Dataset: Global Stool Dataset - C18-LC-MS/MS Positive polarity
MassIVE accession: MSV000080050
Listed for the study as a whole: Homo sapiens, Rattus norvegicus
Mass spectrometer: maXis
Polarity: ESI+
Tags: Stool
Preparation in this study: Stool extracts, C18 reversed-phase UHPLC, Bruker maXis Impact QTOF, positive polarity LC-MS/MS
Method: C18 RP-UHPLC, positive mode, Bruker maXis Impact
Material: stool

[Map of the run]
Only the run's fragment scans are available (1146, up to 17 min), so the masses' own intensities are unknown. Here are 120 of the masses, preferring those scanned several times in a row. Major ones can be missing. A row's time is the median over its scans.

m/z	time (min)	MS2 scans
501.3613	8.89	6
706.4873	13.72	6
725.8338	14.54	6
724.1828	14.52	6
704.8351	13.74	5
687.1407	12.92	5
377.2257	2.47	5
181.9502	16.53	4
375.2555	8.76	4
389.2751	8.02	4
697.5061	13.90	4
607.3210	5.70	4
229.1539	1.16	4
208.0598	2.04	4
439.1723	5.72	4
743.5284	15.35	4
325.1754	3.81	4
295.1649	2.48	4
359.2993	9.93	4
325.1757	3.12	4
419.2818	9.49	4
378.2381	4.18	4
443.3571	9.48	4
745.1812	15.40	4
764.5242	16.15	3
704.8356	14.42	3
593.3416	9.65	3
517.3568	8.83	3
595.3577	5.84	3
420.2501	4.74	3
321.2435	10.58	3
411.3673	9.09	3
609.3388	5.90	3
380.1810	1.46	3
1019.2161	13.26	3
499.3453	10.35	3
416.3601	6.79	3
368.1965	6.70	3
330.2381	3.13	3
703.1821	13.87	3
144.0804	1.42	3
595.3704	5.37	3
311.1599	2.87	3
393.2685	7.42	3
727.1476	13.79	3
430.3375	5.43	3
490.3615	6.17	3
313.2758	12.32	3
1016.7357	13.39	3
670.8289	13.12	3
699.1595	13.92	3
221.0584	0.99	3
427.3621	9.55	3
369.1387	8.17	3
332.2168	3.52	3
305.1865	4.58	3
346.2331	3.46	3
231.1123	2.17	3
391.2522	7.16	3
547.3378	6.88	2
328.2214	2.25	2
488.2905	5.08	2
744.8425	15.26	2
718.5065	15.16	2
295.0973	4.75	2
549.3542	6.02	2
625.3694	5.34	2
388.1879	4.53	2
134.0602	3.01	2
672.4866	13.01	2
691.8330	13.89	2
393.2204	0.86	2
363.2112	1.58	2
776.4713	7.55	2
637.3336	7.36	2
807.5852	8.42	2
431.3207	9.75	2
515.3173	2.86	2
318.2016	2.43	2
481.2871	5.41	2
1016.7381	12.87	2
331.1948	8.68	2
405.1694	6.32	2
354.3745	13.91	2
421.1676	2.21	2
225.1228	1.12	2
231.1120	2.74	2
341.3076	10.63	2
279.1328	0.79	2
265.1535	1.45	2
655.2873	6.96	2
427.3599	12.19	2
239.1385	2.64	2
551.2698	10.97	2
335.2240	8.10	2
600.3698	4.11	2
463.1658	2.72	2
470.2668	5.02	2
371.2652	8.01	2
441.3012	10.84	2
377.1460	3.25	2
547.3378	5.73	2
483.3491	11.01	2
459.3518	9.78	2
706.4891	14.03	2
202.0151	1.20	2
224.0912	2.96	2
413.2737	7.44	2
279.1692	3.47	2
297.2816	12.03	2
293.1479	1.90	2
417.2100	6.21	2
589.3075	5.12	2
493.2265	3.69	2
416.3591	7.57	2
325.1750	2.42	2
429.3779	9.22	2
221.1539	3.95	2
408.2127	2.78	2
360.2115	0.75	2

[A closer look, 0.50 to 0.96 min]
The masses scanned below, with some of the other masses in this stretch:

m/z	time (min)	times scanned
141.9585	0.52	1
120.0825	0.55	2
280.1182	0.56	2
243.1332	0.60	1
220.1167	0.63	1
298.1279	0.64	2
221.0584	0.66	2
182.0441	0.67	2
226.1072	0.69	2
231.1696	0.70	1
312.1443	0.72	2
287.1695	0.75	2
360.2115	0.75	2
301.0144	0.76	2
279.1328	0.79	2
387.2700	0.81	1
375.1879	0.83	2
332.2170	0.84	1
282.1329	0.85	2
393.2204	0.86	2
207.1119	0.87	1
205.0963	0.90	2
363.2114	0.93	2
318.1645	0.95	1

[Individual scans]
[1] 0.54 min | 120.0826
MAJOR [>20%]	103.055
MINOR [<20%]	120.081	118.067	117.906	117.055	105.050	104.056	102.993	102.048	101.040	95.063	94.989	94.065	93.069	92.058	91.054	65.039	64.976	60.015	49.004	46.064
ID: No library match. Formula: undetermined. Fragments with one fitting formula: 103.055 C8H7+.

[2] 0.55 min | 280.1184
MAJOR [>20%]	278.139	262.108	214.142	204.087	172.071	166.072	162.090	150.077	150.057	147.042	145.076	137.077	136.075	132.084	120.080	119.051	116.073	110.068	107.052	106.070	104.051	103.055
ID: C14H18NO5+; most likely C14H17NO5 as [M+H]+. No structure assigned.

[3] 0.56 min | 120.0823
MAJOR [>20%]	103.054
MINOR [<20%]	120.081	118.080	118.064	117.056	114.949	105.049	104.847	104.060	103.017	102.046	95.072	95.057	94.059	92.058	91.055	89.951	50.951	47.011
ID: Composition C8H10N+; not identified further.
Annotated peaks: 91.055 = C7H7+; 103.054 = C8H7+; 120.081 = precursor

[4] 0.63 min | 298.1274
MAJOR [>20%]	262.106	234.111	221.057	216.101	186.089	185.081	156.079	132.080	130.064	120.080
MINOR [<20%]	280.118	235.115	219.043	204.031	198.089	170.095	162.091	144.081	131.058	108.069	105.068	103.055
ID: C14H20NO6+; most likely C14H19NO6 as [M+H]+. No structure assigned.
Annotated peaks: 103.055 = C8H7+; 120.080 = C8H10N+; 130.064 = C9H8N+; 132.080 = C9H10N+; 144.081 = C10H10N+; 156.079 = C11H10N+; 162.091 = C10H12NO+; 170.095 = C12H12N+; 185.081 = C9H13O4+; 198.089 = C13H12NO+; 216.101 = C13H14NO2+; 234.111 = C13H16NO3+; 262.106 = C14H16NO4+; 280.118 = C14H18NO5+
Chance of each structure for C14H19NO6 [M+H]+: O=C(O)C(Cc1ccccc1)NCC1(O)OCC(O)C1O, p=28%; O=CC(NC(Cc1ccccc1)C(=O)O)C(O)C(O)CO (in silico), p=5%; O=C(O)C(Cc1ccccc1)N=CC(O)C(O)C(O)CO (in silico), p=3%; not listed, p=64%

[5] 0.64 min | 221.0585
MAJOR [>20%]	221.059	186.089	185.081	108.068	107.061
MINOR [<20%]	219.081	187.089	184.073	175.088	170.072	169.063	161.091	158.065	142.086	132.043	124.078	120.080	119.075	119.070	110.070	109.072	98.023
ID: C10H10ClN4+; most likely C10H9ClN4 as [M+H]+. No structure assigned.
Annotated peaks: 107.061 = C6H7N2+; 120.080 = C8H10N+; 170.072 = C10H8N3+; 185.081 = C10H9N4+; 221.059 = precursor
Chance of each structure for C10H9ClN4 [M+H]+: 4-N-(6-chloropyridazin-3-yl)benzene-1,4-diamine, Nc1ccc(Nc2ccc(Cl)nn2)cc1, p=22%; not listed, p=78%

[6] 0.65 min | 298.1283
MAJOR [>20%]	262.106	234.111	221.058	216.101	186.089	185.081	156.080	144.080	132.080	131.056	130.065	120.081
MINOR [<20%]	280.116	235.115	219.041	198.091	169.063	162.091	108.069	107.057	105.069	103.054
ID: C14H20NO6+; most likely C14H19NO6 as [M+H]+. No structure assigned. Class: Carboxylic acids and derivatives.
Annotated peaks: 103.054 = C8H7+; 105.069 = C8H9+; 120.081 = C8H10N+; 130.065 = C9H8N+; 132.080 = C9H10N+; 144.080 = C10H10N+; 156.080 = C11H10N+; 162.091 = C10H12NO+; 185.081 = C9H13O4+; 198.091 = C13H12NO+; 216.101 = C13H14NO2+; 234.111 = C13H16NO3+; 262.106 = C14H16NO4+; 280.116 = C14H18NO5+
Chance of each structure for C14H19NO6 [M+H]+: O=C(O)C(Cc1ccccc1)NCC1(O)OCC(O)C1O, p=28%; O=CC(NC(Cc1ccccc1)C(=O)O)C(O)C(O)CO (in silico), p=5%; O=C(O)C(Cc1ccccc1)N=CC(O)C(O)C(O)CO (in silico), p=3%; not listed, p=64%

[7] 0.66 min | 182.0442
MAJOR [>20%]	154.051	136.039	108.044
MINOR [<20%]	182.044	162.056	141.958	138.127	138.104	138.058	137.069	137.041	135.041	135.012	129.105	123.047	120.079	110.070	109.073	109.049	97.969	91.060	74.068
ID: C8H8NO4+; most likely C8H7NO4 as [M+H]+. No structure assigned.
Annotated peaks: 108.044 = C6H6NO+; 136.039 = C7H6NO2+; 154.051 = C7H8NO3+; 182.044 = precursor

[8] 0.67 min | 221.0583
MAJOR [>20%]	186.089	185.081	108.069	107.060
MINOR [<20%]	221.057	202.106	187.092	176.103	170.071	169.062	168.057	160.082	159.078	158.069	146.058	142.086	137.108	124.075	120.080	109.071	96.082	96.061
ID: C10H10ClN4+; most likely C10H9ClN4 as [M+H]+. No structure assigned.
Annotated peaks: 107.060 = C6H7N2+; 120.080 = C8H10N+; 170.071 = C10H8N3+; 185.081 = C10H9N4+; 221.057 = precursor
Chance of each structure for C10H9ClN4 [M+H]+: 4-N-(6-chloropyridazin-3-yl)benzene-1,4-diamine, Nc1ccc(Nc2ccc(Cl)nn2)cc1, p=28%; 4-N-(5-chloropyrimidin-2-yl)benzene-1,4-diamine, Nc1ccc(Nc2ncc(Cl)cn2)cc1, p=4%; Nc1ccc(Nc2nccc(Cl)n2)cc1 (in silico), p=3%; not listed, p=65%

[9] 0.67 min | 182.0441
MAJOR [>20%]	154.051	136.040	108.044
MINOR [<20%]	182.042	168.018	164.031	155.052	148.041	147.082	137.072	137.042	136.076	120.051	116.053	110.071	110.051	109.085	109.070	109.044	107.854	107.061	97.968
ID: C8H8NO4+; most likely C8H7NO4 as [M+H]+. No structure assigned. A better scan would help confirm this.
Annotated peaks: 108.044 = C6H6NO+; 136.040 = C7H6NO2+

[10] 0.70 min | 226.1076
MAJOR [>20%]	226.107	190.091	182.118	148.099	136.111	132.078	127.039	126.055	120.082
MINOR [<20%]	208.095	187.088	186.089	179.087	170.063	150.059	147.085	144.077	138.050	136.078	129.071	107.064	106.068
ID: C11H16NO4+; most likely C11H15NO4 as [M+H]+. No structure assigned.
Annotated peaks: 120.082 = C8H10N+; 126.055 = C6H8NO2+; 127.039 = C6H7O3+; 136.111 = C9H14N+; 182.118 = C10H16NO2+; 208.095 = C11H14NO3+; 226.107 = precursor

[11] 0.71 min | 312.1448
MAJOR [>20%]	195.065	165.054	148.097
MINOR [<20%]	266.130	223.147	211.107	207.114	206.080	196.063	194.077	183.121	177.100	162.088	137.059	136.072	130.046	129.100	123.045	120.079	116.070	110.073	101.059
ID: Tentative composition C15H22NO6+.
Annotated peaks: 101.059 = C5H9O2+; 116.070 = C5H10NO2+; 123.045 = C7H7O2+; 137.059 = C8H9O2+; 148.097 = C6H14NO3+; 165.054 = C9H9O3+; 195.065 = C10H11O4+; 206.080 = C11H12NO3+

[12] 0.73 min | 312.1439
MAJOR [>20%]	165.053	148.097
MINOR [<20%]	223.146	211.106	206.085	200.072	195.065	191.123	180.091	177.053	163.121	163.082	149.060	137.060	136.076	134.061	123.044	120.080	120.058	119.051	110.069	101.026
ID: C15H22NO6+; most likely C15H21NO6 as [M+H]+. No structure assigned.
Annotated peaks: 120.080 = C8H10N+; 123.044 = C7H7O2+; 136.076 = C8H10NO+; 137.060 = C8H9O2+; 148.097 = C6H14NO3+; 149.060 = C9H9O2+; 165.053 = C9H9O3+; 177.053 = C10H9O3+; 195.065 = C10H11O4+; 200.072 = C12H10NO2+

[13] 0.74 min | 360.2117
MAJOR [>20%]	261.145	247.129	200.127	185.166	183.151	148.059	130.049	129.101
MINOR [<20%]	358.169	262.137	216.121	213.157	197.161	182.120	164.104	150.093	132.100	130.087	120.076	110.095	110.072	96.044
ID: Tentative composition C16H30N3O6+. This spectrum alone may not be enough to confirm it.
Annotated peaks: 96.044 = C5H6NO+; 110.072 = C5H8N3+; 110.095 = C7H12N+; 120.076 = C3H10N3O2+; 129.101 = C6H13N2O+; 130.049 = C5H8NO3+; 130.087 = C6H12NO2+; 148.059 = C5H10NO4+; 185.166 = C10H21N2O+; 200.127 = C10H18NO3+; 247.129 = C10H19N2O5+; 261.145 = C11H21N2O5+

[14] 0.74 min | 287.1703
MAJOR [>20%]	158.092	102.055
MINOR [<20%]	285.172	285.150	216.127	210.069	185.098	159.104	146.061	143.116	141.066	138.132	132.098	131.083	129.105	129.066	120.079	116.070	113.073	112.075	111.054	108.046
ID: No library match. Formula: undetermined. Fragments with one fitting formula: 116.070 C5H10NO2+, 102.055 C4H8NO2+.

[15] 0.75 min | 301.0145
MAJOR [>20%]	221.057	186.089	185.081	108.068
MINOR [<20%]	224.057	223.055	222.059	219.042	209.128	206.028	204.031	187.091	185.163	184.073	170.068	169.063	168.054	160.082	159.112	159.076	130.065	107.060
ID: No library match. Formula candidates: C10H10ClN4O3S+ 0.09. Mass differences fit SO3 to 221.057.

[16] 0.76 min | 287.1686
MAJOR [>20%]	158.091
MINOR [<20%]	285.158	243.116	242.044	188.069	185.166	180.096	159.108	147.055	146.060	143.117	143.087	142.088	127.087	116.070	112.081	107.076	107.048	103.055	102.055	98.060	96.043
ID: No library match. Formula: undetermined. Fragments with one fitting formula: 116.070 C5H10NO2+, 102.055 C4H8NO2+.

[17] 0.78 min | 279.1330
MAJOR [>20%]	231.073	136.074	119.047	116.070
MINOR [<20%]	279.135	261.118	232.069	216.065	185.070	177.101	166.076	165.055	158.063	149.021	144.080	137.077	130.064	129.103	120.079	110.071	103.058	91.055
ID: Tentative composition C14H19N2O4+. Class: Carboxylic acids and derivatives.
Annotated peaks: 116.070 = C5H10NO2+; 129.103 = C6H13N2O+; 130.064 = C9H8N+; 136.074 = C8H10NO+; 144.080 = C10H10N+; 165.055 = C9H9O3+; 177.101 = C10H13N2O+; 185.070 = C11H9N2O+; 216.065 = C12H10NO3+; 279.135 = precursor

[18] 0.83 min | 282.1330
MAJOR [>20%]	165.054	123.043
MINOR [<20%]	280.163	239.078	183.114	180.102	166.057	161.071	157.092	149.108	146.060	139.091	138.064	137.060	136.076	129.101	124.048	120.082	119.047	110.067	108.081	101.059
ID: Composition C14H20NO5+; not identified further.
Annotated peaks: 101.059 = C5H9O2+; 108.081 = C7H10N+; 123.043 = C7H7O2+; 136.076 = C8H10NO+; 137.060 = C8H9O2+; 146.060 = C9H8NO+; 165.054 = C9H9O3+; 180.102 = C10H14NO2+

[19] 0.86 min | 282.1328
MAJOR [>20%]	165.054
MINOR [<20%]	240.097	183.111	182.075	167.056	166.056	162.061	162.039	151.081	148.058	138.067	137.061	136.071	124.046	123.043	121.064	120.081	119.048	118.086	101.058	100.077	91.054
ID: Composition C14H20NO5+; not identified further.
Annotated peaks: 118.086 = C5H12NO2+; 120.081 = C8H10N+; 123.043 = C7H7O2+; 137.061 = C8H9O2+; 165.054 = C9H9O3+

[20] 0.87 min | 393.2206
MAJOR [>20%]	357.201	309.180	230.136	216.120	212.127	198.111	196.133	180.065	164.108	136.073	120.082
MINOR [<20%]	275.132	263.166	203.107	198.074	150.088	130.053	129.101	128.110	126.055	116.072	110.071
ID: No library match. Formula: undetermined. Mass differences fit 2 H2O to 357.201. Fragments with one fitting formula: 120.082 C8H10N+.

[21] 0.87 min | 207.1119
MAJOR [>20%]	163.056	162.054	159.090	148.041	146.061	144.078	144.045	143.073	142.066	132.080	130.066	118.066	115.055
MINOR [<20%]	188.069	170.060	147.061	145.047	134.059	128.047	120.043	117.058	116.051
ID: C11H15N2O2+; most likely C11H14N2O2 as [M+H]+. No structure assigned.
Annotated peaks: 115.055 = C9H7+; 118.066 = C8H8N+; 132.080 = C9H10N+; 134.059 = C8H8NO+; 142.066 = C10H8N+; 144.045 = C9H6NO+; 146.061 = C9H8NO+; 159.090 = C10H11N2+; 162.054 = C9H8NO2+

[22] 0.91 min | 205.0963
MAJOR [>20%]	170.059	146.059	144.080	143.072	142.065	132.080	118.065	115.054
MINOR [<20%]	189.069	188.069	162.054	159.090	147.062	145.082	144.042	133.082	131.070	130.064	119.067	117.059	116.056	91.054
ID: Putatively Tryptophan (C11H12N2O2, [M+H]+): NC(Cc1c[nH]c2ccccc12)C(=O)O.
Annotated peaks: 91.054 = C7H7+; 115.054 = C9H7+; 118.065 = C8H8N+ (*c1c[nH]c2ccccc12); 130.064 = C9H8N+ indolylmethyl (quinolinium); 132.080 = C9H10N+ (*Cc1c[nH]c2ccccc12); 142.065 = C10H8N+; 144.080 = C10H10N+; 146.059 = C9H8NO+; 170.059 = C11H8NO+; 188.069 = C11H10NO2+

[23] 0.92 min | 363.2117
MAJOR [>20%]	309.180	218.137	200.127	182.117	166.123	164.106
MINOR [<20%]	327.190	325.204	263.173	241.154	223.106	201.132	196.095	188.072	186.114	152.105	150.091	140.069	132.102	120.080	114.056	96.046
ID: Tentative composition C16H31N2O7+.
Annotated peaks: 96.046 = C5H6NO+; 120.080 = C8H10N+; 132.102 = C6H14NO2+; 140.069 = C7H10NO2+; 150.091 = C9H12NO+; 164.106 = C10H14NO+; 166.123 = C10H16NO+; 182.117 = C10H16NO2+; 196.095 = C10H14NO3+; 200.127 = C10H18NO3+; 218.137 = C10H20NO4+; 241.154 = C12H21N2O3+; 263.173 = C15H23N2O2+; 309.180 = C16H25N2O4+; 327.190 = C16H27N2O5+
Chance of each structure for C16H30N2O7 [M+H]+: CC(C)C(NC(=O)C(NCC1(O)OCCC(O)C1O)C(C)C)C(=O)O (in silico), p=17%; not listed, p=83%

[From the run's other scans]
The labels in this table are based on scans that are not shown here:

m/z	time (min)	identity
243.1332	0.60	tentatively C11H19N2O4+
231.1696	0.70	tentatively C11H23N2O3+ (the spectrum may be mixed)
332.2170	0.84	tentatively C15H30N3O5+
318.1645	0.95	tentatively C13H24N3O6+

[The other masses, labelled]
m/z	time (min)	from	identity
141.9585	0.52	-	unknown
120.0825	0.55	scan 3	C8H10N+
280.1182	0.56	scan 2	probably C14H17NO5 [M+H]+
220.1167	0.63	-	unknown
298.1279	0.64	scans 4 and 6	probably C14H19NO6 [M+H]+
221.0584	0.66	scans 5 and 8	probably C10H9ClN4 [M+H]+
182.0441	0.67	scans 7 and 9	probably C8H7NO4 [M+H]+
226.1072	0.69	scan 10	probably C11H15NO4 [M+H]+
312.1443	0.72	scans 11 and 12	probably C15H21NO6 [M+H]+
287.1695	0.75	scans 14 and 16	unknown
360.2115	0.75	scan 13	tentatively C16H30N3O6+
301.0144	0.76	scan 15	unknown
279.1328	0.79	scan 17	tentatively C14H19N2O4+
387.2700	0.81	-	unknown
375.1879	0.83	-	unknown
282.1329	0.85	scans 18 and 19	C14H20NO5+
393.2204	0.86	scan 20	unknown
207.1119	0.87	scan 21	probably C11H14N2O2 [M+H]+
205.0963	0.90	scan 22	putatively Tryptophan, C11H12N2O2 [M+H]+
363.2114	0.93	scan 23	tentatively C16H31N2O7+